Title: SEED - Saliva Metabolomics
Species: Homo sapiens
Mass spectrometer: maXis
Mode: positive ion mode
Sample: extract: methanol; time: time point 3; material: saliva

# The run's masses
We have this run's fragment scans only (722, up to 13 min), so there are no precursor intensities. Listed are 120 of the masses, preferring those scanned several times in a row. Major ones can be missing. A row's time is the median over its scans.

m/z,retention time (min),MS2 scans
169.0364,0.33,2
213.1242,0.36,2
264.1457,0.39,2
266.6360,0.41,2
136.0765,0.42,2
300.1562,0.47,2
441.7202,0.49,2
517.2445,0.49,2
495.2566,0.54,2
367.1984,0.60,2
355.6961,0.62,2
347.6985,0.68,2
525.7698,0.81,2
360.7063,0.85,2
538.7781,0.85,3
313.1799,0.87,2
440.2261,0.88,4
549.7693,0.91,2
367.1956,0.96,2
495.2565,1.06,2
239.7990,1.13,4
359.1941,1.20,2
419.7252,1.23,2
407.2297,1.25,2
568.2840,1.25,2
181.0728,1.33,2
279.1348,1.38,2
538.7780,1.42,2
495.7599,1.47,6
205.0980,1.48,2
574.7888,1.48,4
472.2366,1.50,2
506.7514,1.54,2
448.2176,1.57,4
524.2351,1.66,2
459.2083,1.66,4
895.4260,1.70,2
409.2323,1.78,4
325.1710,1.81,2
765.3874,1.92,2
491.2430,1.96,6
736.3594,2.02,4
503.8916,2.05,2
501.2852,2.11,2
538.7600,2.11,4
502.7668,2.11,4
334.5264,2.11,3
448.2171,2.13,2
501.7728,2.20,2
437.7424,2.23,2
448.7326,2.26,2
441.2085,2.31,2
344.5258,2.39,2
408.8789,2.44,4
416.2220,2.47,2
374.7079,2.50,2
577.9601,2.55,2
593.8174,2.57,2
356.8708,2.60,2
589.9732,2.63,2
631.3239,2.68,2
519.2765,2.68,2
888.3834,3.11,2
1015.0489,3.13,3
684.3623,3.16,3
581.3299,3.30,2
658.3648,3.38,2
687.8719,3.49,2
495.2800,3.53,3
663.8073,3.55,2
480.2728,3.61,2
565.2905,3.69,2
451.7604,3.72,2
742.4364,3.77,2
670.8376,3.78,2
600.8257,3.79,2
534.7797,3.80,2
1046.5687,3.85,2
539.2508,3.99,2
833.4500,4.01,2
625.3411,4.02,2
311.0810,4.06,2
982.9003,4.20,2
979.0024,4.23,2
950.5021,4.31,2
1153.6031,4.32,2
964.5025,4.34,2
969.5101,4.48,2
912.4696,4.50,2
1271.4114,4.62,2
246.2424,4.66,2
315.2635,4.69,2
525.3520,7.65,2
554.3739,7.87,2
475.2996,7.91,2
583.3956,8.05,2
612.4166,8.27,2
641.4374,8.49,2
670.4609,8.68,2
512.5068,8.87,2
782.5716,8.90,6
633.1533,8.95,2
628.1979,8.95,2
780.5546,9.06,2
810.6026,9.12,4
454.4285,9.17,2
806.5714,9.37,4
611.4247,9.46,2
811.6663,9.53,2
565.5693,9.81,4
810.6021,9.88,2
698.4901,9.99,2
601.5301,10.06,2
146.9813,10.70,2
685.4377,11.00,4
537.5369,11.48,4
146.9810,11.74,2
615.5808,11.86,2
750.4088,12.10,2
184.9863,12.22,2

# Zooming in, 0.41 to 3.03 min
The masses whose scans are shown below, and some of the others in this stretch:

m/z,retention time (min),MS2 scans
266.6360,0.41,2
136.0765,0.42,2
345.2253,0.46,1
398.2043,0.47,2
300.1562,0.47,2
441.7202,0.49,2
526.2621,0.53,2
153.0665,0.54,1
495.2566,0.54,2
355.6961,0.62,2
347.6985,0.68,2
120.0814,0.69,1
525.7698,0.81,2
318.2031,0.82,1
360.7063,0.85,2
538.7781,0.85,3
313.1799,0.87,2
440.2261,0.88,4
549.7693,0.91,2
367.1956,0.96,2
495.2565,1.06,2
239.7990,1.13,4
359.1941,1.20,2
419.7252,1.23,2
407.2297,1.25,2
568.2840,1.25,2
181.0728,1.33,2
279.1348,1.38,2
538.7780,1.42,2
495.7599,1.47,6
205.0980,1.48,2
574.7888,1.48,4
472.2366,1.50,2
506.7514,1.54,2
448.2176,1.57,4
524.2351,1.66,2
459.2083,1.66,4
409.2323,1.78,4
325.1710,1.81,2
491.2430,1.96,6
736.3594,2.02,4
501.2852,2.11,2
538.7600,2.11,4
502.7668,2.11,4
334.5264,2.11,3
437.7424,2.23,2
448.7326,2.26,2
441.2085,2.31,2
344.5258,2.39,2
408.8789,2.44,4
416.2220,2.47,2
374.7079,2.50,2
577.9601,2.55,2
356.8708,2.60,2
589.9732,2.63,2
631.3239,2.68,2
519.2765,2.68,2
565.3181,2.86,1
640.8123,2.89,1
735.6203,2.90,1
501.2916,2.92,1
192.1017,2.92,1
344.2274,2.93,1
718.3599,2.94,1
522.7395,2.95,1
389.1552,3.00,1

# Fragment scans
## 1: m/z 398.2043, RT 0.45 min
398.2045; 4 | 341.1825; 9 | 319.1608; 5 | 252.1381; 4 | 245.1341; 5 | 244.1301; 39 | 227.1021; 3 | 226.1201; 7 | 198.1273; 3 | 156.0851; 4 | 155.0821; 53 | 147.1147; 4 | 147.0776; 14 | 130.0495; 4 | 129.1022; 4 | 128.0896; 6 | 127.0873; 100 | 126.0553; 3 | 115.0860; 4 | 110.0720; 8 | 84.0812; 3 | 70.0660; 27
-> Likely formula C17H27N5O6 ([M+H]+, ion C17H28N5O6+). Likely class: Polypeptides.
Possible structures for C17H27N5O6 [M+H]+ (probability):
0.22 NCC(=O)N1CCCC1C(=O)N1CCCC1C(=O)NC(CCC(N)=O)C(=O)O (in silico)
0.78 something else
Assigned peaks:
70.0660 C4H8N+
110.0720 C5H8N3+
127.0873 C6H11N2O+
129.1022 C6H13N2O+
147.0776 C5H11N2O3+
147.1147 C6H15N2O2+
226.1201 C10H16N3O3+
244.1301 C10H18N3O4+
319.1608 C12H23N4O6+ (loss of C5H5N)
341.1825 C15H25N4O5+ (loss of C2H3NO)
398.2045 C17H28N5O6+ (precursor)

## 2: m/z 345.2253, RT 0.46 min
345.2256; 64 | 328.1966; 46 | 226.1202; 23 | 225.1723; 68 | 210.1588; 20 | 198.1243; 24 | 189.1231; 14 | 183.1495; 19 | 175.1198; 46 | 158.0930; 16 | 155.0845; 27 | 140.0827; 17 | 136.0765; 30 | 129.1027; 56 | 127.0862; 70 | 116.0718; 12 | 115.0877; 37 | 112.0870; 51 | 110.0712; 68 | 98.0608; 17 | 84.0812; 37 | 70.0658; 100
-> Likely formula C14H28N6O4 ([M+H]+, ion C14H29N6O4+). Likely class: Polypeptides.
Possible structures for C14H28N6O4 [M+H]+ (probability):
0.07 Arg-Ile-Gly, CCC(C)C(NC(=O)C(N)CCCN=C(N)N)C(=O)NCC(=O)O
0.05 Arg-Leu-Gly, CC(C)CC(NC(=O)C(N)CCCN=C(N)N)C(=O)NCC(=O)O
0.88 something else
Assigned peaks:
70.0658 C4H8N+
84.0812 C5H10N+
98.0608 C5H8NO+
110.0712 C5H8N3+
112.0870 C5H10N3+
115.0877 C5H11N2O+
116.0718 C5H10NO2+
129.1027 C6H13N2O+
136.0765 C8H10NO+
140.0827 C6H10N3O+
158.0930 C6H12N3O2+
175.1198 C6H15N4O2+
183.1495 C10H19N2O+
198.1243 C9H16N3O2+
210.1588 C6H20N5O3+
225.1723 C11H21N4O+
226.1202 C10H16N3O3+
345.2256 C14H29N6O4+ (precursor)

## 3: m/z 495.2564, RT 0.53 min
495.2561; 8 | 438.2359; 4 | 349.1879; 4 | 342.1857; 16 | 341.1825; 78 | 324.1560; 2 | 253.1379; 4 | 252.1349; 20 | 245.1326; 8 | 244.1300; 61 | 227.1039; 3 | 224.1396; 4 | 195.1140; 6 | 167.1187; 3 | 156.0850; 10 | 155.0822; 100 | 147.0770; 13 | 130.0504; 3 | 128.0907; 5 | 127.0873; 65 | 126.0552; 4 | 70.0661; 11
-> Likely formula C22H34N6O7 ([M+H]+, ion C22H35N6O7+).
Possible structures for C22H34N6O7 [M+H]+ (probability):
0.23 NCC(=O)N1CCCC1C(=O)N1CCCC1C(=O)N1CCCC1C(=O)NC(CCC(N)=O)C(=O)O (in silico)
0.77 something else
Assigned peaks:
70.0661 C4H8N+
126.0552 C6H8NO2+
127.0873 C6H11N2O+
147.0770 C5H11N2O3+
195.1140 C10H15N2O2+
244.1300 C10H18N3O4+
252.1349 C12H18N3O3+
438.2359 C20H32N5O6+ (loss of C2H3NO)
495.2561 C22H35N6O7+ (precursor)

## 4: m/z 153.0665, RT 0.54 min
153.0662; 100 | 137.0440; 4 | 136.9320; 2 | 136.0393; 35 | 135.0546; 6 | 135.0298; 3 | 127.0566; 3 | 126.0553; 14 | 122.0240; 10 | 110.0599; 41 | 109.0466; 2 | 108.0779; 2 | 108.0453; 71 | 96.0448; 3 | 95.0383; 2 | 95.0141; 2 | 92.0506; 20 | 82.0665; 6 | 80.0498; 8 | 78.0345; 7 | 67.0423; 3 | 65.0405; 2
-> Tentative: N1-Methyl-2-pyridone-5-carboxamide (C7H8N2O2, [M+H]+), O=c1ccc(C(=N)O)cn1C, or a close isomer.
Assigned peaks:
78.0345 C5H4N+ (loss of C2H5NO2)
80.0498 C5H6N+ (loss of C2H3NO2)
82.0665 C5H8N+ (loss of C2HNO2)
92.0506 C6H6N+ (loss of CH3NO2)
108.0453 C6H6NO+ (loss of CH3NO)
110.0599 C6H8NO+ (loss of HNCO)
122.0240 C6H4NO2+ (loss of CH5N)
136.0393 C7H6NO2+ (loss of NH3)
153.0662 C7H9N2O2+ (precursor)

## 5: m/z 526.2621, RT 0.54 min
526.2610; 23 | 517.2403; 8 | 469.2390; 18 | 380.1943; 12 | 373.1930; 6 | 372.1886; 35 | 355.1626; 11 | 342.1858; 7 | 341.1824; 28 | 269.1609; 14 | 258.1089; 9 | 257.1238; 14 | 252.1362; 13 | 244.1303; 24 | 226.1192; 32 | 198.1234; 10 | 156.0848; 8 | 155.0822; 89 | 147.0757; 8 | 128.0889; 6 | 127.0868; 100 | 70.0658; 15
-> Likely formula C22H35N7O8 ([M+H]+, ion C22H36N7O8+).
Possible structures for C22H35N7O8 [M+H]+ (probability):
0.23 NCC(=O)N1CCCC1C(=O)N1CCCC1C(=O)NC(CCC(N)=O)C(=O)NC(CCC(N)=O)C(=O)O (in silico)
0.77 something else
Assigned peaks:
70.0658 C4H8N+
127.0868 C6H11N2O+
226.1192 C10H16N3O3+
252.1362 C12H18N3O3+
258.1089 C10H16N3O5+
355.1626 C15H23N4O6+
380.1943 C17H26N5O5+
526.2610 C22H36N7O8+ (precursor)

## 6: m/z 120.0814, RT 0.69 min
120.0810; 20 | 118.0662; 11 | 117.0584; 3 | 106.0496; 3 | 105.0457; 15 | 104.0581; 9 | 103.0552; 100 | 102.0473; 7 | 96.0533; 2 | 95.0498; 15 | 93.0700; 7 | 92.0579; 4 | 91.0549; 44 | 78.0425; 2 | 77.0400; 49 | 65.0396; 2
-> The ion is C8H10N+.
Assigned peaks:
77.0400 C6H5+ (loss of C2H5N)
91.0549 C7H7+ (loss of CH3N)
93.0700 C7H9+ (loss of HCN)
103.0552 C8H7+ (loss of NH3)
120.0810 C8H10N+ (precursor)

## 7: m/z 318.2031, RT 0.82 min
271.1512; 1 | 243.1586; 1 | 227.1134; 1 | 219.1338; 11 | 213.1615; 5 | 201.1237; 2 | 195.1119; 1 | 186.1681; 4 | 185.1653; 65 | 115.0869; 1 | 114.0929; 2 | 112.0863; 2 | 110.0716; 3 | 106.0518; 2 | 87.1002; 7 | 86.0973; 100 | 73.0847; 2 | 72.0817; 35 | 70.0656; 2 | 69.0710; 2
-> Likely formula C14H27N3O5 ([M+H]+, ion C14H28N3O5+).
Possible structures for C14H27N3O5 [M+H]+ (probability):
0.13 Val-Ile-Ser, CCC(C)C(NC(=O)C(N)C(C)C)C(=O)NC(CO)C(=O)O
0.06 Val-Leu-Ser, CC(C)CC(NC(=O)C(N)C(C)C)C(=O)NC(CO)C(=O)O
0.06 Ile-Val-Ser, CCC(C)C(N)C(=O)NC(C(=O)NC(CO)C(=O)O)C(C)C
0.03 Leu-Val-Ser, CC(C)CC(N)C(=O)NC(C(=O)NC(CO)C(=O)O)C(C)C
0.72 something else
Assigned peaks:
72.0817 C4H10N+
86.0973 C5H12N+
185.1653 C10H21N2O+
213.1615 C11H21N2O2+
219.1338 C9H19N2O4+ (loss of C5H9NO)

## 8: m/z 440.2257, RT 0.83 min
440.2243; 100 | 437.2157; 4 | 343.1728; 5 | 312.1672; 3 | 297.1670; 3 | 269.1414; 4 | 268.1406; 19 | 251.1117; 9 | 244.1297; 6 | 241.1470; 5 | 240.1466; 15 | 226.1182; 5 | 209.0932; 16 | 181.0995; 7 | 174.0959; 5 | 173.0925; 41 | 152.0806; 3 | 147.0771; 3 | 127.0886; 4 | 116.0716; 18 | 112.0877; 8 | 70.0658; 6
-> Likely formula C18H29N7O6 ([M+H]+, ion C18H30N7O6+). Likely class: Polypeptides.
Possible structures for C18H29N7O6 [M+H]+ (probability):
0.21 N=C(N)NCCCC(NC(=O)C1CCC(=O)N1)C(=O)NCC(=O)N1CCCC1C(=O)O (in silico)
0.79 something else
Assigned peaks:
70.0658 C4H8N+
112.0877 C5H10N3+
116.0716 C5H10NO2+
127.0886 C6H11N2O+
147.0771 C5H11N2O3+
173.0925 C7H13N2O3+
181.0995 C9H13N2O2+
209.0932 C10H13N2O3+
244.1297 C10H18N3O4+
251.1117 C6H15N6O5+
268.1406 C11H18N5O3+
297.1670 C12H21N6O3+
312.1672 C13H22N5O4+
343.1728 C13H23N6O5+ (loss of C5H7NO)
440.2243 C18H30N7O6+ (precursor)

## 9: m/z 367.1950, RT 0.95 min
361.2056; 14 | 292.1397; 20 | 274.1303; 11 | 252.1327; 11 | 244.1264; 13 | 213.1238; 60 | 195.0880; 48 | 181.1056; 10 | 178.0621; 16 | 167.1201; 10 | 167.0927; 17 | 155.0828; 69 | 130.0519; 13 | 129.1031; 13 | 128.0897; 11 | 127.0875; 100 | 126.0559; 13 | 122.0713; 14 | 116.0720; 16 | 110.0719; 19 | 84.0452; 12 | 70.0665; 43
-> Likely NCC(=O)N1CCCC1C(=O)N1CCCC1C(=O)N1CCCC1C(=O)O or a close isomer (C17H26N4O5, [M+H]+).
Assigned peaks:
70.0665 C4H8N+
84.0452 C4H6NO+
110.0719 C5H8N3+
116.0720 C5H10NO2+
122.0713 C6H8N3+
126.0559 C6H8NO2+
127.0875 C6H11N2O+
129.1031 C6H13N2O+
130.0519 C5H8NO3+
167.1201 C9H15N2O+
178.0621 C8H8N3O2+
195.0880 C8H11N4O2+
213.1238 C10H17N2O3+
274.1303 C10H18N4O5+•

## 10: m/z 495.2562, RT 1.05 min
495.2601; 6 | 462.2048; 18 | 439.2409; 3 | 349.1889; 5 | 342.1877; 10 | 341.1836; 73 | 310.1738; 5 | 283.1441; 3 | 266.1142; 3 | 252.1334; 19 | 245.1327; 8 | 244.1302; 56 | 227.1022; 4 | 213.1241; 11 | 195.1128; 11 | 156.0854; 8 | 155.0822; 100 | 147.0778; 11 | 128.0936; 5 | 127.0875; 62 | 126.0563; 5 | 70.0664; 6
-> Likely formula C22H34N6O7 ([M+H]+, ion C22H35N6O7+). Likely class: Polypeptides.
Possible structures for C22H34N6O7 [M+H]+ (probability):
0.23 NCC(=O)N1CCCC1C(=O)N1CCCC1C(=O)N1CCCC1C(=O)NC(CCC(N)=O)C(=O)O (in silico)
0.77 something else
Assigned peaks:
70.0664 C4H8N+
126.0563 C6H8NO2+
127.0875 C6H11N2O+
147.0778 C5H11N2O3+
213.1241 C10H17N2O3+
244.1302 C10H18N3O4+
310.1738 C10H24N5O6+
341.1836 C15H25N4O5+
349.1889 C17H25N4O4+
495.2601 C22H35N6O7+ (precursor)

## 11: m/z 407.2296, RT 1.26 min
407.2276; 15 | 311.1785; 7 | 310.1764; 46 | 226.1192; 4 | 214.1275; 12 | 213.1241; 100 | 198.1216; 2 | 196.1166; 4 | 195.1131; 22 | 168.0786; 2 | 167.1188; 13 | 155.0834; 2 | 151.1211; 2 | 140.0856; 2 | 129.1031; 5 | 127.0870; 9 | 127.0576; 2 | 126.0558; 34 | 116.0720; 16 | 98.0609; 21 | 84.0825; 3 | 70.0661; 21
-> Likely formula C20H30N4O5 ([M+H]+, ion C20H31N4O5+).
Possible structures for C20H30N4O5 [M+H]+ (probability):
0.22 O=C(O)C1CCCN1C(=O)C1CCCN1C(=O)C1CCCN1C(=O)C1CCCN1 (in silico)
0.04 O=C(OC(=O)C1CCCN1C(=O)C1CCCN1)C1CCCN1C(=O)C1CCCN1
0.74 something else
Assigned peaks:
70.0661 C4H8N+
98.0609 C5H8NO+
116.0720 C5H10NO2+
126.0558 C6H8NO2+
127.0870 C6H11N2O+
129.1031 C6H13N2O+
167.1188 C9H15N2O+
195.1131 C10H15N2O2+
213.1241 C10H17N2O3+
226.1192 C10H16N3O3+
310.1764 C15H24N3O4+ (loss of C5H7NO)
407.2276 C20H31N4O5+ (precursor)

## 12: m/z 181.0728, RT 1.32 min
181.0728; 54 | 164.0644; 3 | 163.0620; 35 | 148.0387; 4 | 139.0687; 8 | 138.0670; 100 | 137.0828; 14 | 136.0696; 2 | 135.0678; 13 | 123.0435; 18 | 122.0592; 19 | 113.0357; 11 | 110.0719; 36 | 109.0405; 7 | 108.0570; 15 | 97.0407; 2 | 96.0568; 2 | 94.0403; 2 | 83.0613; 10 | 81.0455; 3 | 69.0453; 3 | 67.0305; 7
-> Theobromine, C7H8N4O2, [M+H]+, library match (level 2). SMILES Cn1cnc2c1c(=O)[nH]c(=O)n2C No standard was run, so an isomer is possible.
Assigned peaks:
67.0305 C3H3N2+
69.0453 C3H5N2+
83.0613 C4H7N2+ (loss of C3H2N2O2)
108.0570 C5H6N3+ (loss of C2H3NO2)
109.0405 C5H5N2O+ (loss of C2H4N2O)
110.0719 C5H8N3+ (loss of C2HNO2)
113.0357 C4H5N2O2+ (loss of C3H4N2)
122.0592 C5H6N4+•
135.0678 C6H7N4+ (loss of CH2O2)
137.0828 C6H9N4+ (loss of CO2)
138.0670 C6H8N3O+ (loss of HNCO)
163.0620 C7H7N4O+ (loss of H2O)
181.0728 C7H9N4O2+ (precursor)

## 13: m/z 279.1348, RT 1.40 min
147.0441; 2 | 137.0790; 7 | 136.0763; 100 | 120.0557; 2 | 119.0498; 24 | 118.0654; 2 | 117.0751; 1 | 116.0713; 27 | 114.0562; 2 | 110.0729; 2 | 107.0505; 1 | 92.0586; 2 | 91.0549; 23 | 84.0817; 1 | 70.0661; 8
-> Level 2: tyrosyl-proline | C14H18N2O4 | [M+H]+ | NC(Cc1ccc(O)cc1)C(=O)N1CCCC1C(=O)O.
Assigned peaks:
70.0661 C4H8N+ pyrrolinium (proline/pyrrolidine immonium)
91.0549 C7H7+ benzyl/tropylium
114.0562 C5H8NO2+ (*N1CCCC1C(=O)O)
116.0713 C5H10NO2+ (*N1CCCC1C(=O)O)
118.0654 C8H8N+
119.0498 C8H7O+
136.0763 C8H10NO+ tyrosine immonium
147.0441 C9H7O2+

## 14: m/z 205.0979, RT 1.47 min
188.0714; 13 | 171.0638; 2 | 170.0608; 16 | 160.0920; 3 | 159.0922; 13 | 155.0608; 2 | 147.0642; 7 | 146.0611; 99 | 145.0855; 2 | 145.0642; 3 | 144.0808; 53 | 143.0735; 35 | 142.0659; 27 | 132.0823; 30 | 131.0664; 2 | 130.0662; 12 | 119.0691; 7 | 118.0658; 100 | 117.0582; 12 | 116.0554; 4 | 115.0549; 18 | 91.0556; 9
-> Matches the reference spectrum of Tryptophan. Formula C11H12N2O2, ion [M+H]+, structure O=C(O)C(N)Cc1c[nH]c2ccccc12.
Assigned peaks:
91.0556 C7H7+
115.0549 C9H7+ (loss of C2H6N2O2)
117.0582 C8H7N+•
118.0658 C8H8N+ (*c1c[nH]c2ccccc12)
130.0662 C9H8N+ indolylmethyl (quinolinium)
132.0823 C9H10N+ (*Cc1c[nH]c2ccccc12)
142.0659 C10H8N+ (loss of CH5NO2)
143.0735 C10H9N+•
144.0808 C10H10N+ (loss of CH3NO2)
146.0611 C9H8NO+ (loss of C2H5NO)
159.0922 C10H11N2+ tryptophan immonium
170.0608 C11H8NO+ (loss of H2O + NH3)
188.0714 C11H10NO2+ (loss of NH3)

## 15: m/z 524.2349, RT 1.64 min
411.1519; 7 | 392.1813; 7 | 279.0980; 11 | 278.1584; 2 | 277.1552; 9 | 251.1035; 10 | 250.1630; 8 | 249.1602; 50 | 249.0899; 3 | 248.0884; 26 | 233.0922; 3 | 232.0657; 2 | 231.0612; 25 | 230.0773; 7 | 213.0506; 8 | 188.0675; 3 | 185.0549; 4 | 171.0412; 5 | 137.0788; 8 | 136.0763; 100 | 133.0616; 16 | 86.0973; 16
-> Likely formula C23H33N5O9 ([M+H]+, ion C23H34N5O9+). Likely class: Polypeptides.
Assigned peaks:
86.0973 C5H12N+
133.0616 C4H9N2O3+
136.0763 C8H10NO+
171.0412 C6H7N2O4+
230.0773 C8H12N3O5+
248.0884 C8H14N3O6+
249.1602 C14H21N2O2+
251.1035 C12H15N2O4+
277.1552 C15H21N2O3+
279.0980 C13H15N2O5+
411.1519 C17H23N4O8+

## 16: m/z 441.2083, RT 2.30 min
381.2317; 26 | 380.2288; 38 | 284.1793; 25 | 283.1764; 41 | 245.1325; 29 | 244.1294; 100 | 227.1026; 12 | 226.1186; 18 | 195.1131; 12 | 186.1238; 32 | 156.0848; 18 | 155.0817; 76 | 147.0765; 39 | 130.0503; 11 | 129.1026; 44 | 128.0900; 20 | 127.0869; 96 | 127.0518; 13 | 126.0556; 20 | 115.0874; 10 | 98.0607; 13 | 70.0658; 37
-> Likely formula C18H28N6O7 ([M+H]+, ion C18H29N6O7+).
Possible structures for C18H28N6O7 [M+H]+ (probability):
0.17 NC(=O)CCC(NC(=O)C1CCCN1C(=O)C1CCCN1C(=O)CNC(N)=O)C(=O)O (in silico)
0.83 something else
Assigned peaks:
70.0658 C4H8N+
98.0607 C5H8NO+
115.0874 C5H11N2O+
126.0556 C6H8NO2+
127.0518 C5H7N2O2+
127.0869 C6H11N2O+
129.1026 C6H13N2O+
130.0503 C5H8NO3+
147.0765 C5H11N2O3+
186.1238 C8H16N3O2+
195.1131 C10H15N2O2+
244.1294 C10H18N3O4+
284.1793 C17H22N3O+

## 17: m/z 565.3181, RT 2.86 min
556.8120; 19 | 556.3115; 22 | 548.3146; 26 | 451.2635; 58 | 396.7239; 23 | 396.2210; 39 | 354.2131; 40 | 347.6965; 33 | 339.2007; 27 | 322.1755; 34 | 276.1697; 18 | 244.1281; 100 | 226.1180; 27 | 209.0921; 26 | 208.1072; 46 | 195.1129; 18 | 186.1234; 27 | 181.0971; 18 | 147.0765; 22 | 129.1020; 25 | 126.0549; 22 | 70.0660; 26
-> By mass alone: 147.0765 C5H11N2O3+, 70.0660 C4H8N+. No formula scored well. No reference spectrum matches.

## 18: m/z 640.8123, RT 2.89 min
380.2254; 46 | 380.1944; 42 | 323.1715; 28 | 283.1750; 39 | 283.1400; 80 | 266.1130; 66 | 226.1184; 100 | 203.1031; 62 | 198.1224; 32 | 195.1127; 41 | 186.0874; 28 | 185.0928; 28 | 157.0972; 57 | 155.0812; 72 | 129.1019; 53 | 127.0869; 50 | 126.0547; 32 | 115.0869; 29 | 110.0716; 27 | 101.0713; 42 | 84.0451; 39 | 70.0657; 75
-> By mass alone: 115.0869 C5H11N2O+, 101.0713 C4H9N2O+, 84.0451 C4H6NO+, 70.0657 C4H8N+. No formula scored well. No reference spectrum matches.

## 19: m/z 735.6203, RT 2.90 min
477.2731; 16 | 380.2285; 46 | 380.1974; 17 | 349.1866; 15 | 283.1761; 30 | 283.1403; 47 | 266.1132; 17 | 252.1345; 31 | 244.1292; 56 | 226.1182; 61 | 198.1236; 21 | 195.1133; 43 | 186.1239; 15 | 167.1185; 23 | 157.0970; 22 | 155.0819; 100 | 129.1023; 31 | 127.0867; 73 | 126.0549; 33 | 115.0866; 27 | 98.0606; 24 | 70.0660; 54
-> By mass alone: 115.0866 C5H11N2O+, 70.0660 C4H8N+. No formula scored well. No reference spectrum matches.

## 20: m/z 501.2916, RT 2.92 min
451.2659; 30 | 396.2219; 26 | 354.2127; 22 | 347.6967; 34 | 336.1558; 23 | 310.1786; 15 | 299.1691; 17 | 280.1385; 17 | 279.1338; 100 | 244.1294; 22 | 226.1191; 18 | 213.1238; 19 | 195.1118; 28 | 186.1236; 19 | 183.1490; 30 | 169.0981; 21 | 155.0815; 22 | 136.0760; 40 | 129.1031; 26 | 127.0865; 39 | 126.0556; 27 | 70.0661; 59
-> By mass alone: 70.0661 C4H8N+. No formula scored well. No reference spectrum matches.

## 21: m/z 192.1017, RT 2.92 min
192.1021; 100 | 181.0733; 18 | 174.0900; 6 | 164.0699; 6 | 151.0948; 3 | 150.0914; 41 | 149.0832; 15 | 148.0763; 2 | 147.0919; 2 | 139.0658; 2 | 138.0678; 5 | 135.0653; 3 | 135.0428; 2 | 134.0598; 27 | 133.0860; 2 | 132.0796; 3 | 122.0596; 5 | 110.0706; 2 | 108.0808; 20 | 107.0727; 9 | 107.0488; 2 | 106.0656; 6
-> The ion is C11H14NO2+.
Assigned peaks:
106.0656 C7H8N+ (loss of C4H6O2)
107.0727 C7H9N+•
108.0808 C7H10N+ (loss of C4H4O2)
122.0596 C7H8NO+ (loss of C4H6O)
134.0598 C8H8NO+ (loss of C3H6O)
138.0678 C8H10O2+•
148.0763 C9H10NO+ (loss of C2H4O)
149.0832 C9H11NO+•
150.0914 C9H12NO+ (loss of C2H2O)
192.1021 C11H14NO2+ (precursor)

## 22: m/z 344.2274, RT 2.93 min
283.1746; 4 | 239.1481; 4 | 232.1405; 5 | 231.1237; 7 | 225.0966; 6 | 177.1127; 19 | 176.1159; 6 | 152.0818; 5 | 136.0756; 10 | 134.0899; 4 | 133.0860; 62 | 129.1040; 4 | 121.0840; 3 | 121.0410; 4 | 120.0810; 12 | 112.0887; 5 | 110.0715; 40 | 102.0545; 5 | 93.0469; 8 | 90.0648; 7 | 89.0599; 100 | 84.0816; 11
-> [M+NH4]+ of C14H30O8; best candidate, uncertain: heptaethylene glycol, OCCOCCOCCOCCOCCOCCOCCO.
Possible structures for C14H30O8 [M+NH4]+ (probability):
0.58 heptaethylene glycol, OCCOCCOCCOCCOCCOCCOCCO
0.42 something else
Assigned peaks:
89.0599 C4H9O2+
133.0860 C6H13O3+
177.1127 C8H17O4+
231.1237 C11H19O5+
283.1746 C12H27O7+ (loss of C2H7NO)

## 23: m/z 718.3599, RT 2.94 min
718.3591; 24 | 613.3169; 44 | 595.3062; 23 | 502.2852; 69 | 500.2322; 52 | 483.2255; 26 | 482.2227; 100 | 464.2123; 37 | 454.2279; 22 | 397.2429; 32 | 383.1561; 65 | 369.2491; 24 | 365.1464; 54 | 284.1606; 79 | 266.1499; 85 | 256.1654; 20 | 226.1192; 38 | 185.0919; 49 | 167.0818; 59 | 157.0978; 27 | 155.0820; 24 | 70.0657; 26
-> Likely formula C30H51N7O13 ([M+H]+, ion C30H52N7O13+).
Assigned peaks:
70.0657 C4H8N+
157.0978 C7H13N2O2+
167.0818 C8H11N2O2+
226.1192 C10H16N3O3+
595.3062 C26H47N2O13+
613.3169 C24H47N5O13+•
718.3591 C30H52N7O13+ (precursor)

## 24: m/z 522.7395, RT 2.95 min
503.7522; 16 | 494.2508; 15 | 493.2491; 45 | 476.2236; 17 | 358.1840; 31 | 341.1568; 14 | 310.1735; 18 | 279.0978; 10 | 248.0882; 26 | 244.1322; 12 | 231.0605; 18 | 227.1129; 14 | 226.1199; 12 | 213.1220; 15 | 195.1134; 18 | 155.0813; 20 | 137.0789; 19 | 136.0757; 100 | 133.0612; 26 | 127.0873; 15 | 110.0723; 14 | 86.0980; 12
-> By mass alone: 86.0980 C5H12N+. No formula scored well. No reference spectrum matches.

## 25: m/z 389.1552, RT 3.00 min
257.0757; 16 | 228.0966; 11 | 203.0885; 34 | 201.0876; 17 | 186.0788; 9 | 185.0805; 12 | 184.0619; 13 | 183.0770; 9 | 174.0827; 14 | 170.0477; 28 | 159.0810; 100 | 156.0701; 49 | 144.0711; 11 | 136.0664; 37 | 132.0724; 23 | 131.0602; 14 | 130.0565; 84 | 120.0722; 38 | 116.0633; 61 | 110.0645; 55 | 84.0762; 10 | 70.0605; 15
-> Candidate ion formulas, none certain: C20H25N2O4S+ 0.28. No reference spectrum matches.

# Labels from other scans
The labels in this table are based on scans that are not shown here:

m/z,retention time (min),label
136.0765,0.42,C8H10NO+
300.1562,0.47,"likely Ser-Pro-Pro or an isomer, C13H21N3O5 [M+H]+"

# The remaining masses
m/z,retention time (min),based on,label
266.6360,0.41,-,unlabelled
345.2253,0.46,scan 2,probably C14H28N6O4 [M+H]+
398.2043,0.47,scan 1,probably C17H27N5O6 [M+H]+
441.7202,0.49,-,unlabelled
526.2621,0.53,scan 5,probably C22H35N7O8 [M+H]+
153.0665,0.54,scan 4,"tentatively N1-Methyl-2-pyridone-5-carboxamide or an isomer, C7H8N2O2 [M+H]+"
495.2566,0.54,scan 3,probably C22H34N6O7 [M+H]+
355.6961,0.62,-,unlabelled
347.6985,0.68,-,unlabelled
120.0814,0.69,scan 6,C8H10N+
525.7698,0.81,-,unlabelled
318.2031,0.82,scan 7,probably C14H27N3O5 [M+H]+
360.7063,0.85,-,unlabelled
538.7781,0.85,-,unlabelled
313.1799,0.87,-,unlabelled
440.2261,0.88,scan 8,probably C18H29N7O6 [M+H]+
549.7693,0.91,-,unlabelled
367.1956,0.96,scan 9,"likely NCC(=O)N1CCCC1C(=O)N1CCCC1C(=O)N1CCCC1C(=O)O or an isomer, C17H26N4O5 [M+H]+"
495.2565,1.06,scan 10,probably C22H34N6O7 [M+H]+
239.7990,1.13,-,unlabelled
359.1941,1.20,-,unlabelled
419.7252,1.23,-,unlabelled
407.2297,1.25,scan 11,probably C20H30N4O5 [M+H]+
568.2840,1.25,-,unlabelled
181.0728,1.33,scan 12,"putatively Theobromine, C7H8N4O2 [M+H]+"
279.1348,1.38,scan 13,"putatively tyrosyl-proline, C14H18N2O4 [M+H]+"
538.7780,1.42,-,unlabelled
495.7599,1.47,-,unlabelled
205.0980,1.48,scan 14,"putatively Tryptophan, C11H12N2O2 [M+H]+"
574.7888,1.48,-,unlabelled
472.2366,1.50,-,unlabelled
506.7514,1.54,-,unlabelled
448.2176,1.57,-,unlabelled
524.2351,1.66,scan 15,probably C23H33N5O9 [M+H]+
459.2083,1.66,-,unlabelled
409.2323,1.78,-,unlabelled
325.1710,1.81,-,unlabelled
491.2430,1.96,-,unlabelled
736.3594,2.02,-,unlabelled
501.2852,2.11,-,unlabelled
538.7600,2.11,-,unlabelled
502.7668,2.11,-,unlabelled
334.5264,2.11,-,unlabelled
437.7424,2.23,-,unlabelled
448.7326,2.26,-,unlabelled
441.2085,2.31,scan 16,probably C18H28N6O7 [M+H]+
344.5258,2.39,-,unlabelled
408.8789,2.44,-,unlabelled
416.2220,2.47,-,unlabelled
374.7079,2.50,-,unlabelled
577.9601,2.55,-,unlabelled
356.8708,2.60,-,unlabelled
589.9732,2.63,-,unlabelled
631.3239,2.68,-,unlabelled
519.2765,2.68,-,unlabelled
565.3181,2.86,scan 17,unlabelled
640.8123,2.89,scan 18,unlabelled
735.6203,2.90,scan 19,unlabelled
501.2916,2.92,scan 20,unlabelled
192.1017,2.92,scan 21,C11H14NO2+
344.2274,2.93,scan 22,"tentatively heptaethylene glycol, C14H30O8 [M+NH4]+, usually a lab contaminant"
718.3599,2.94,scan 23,probably C30H51N7O13 [M+H]+
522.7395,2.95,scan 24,unlabelled
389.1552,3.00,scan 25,unlabelled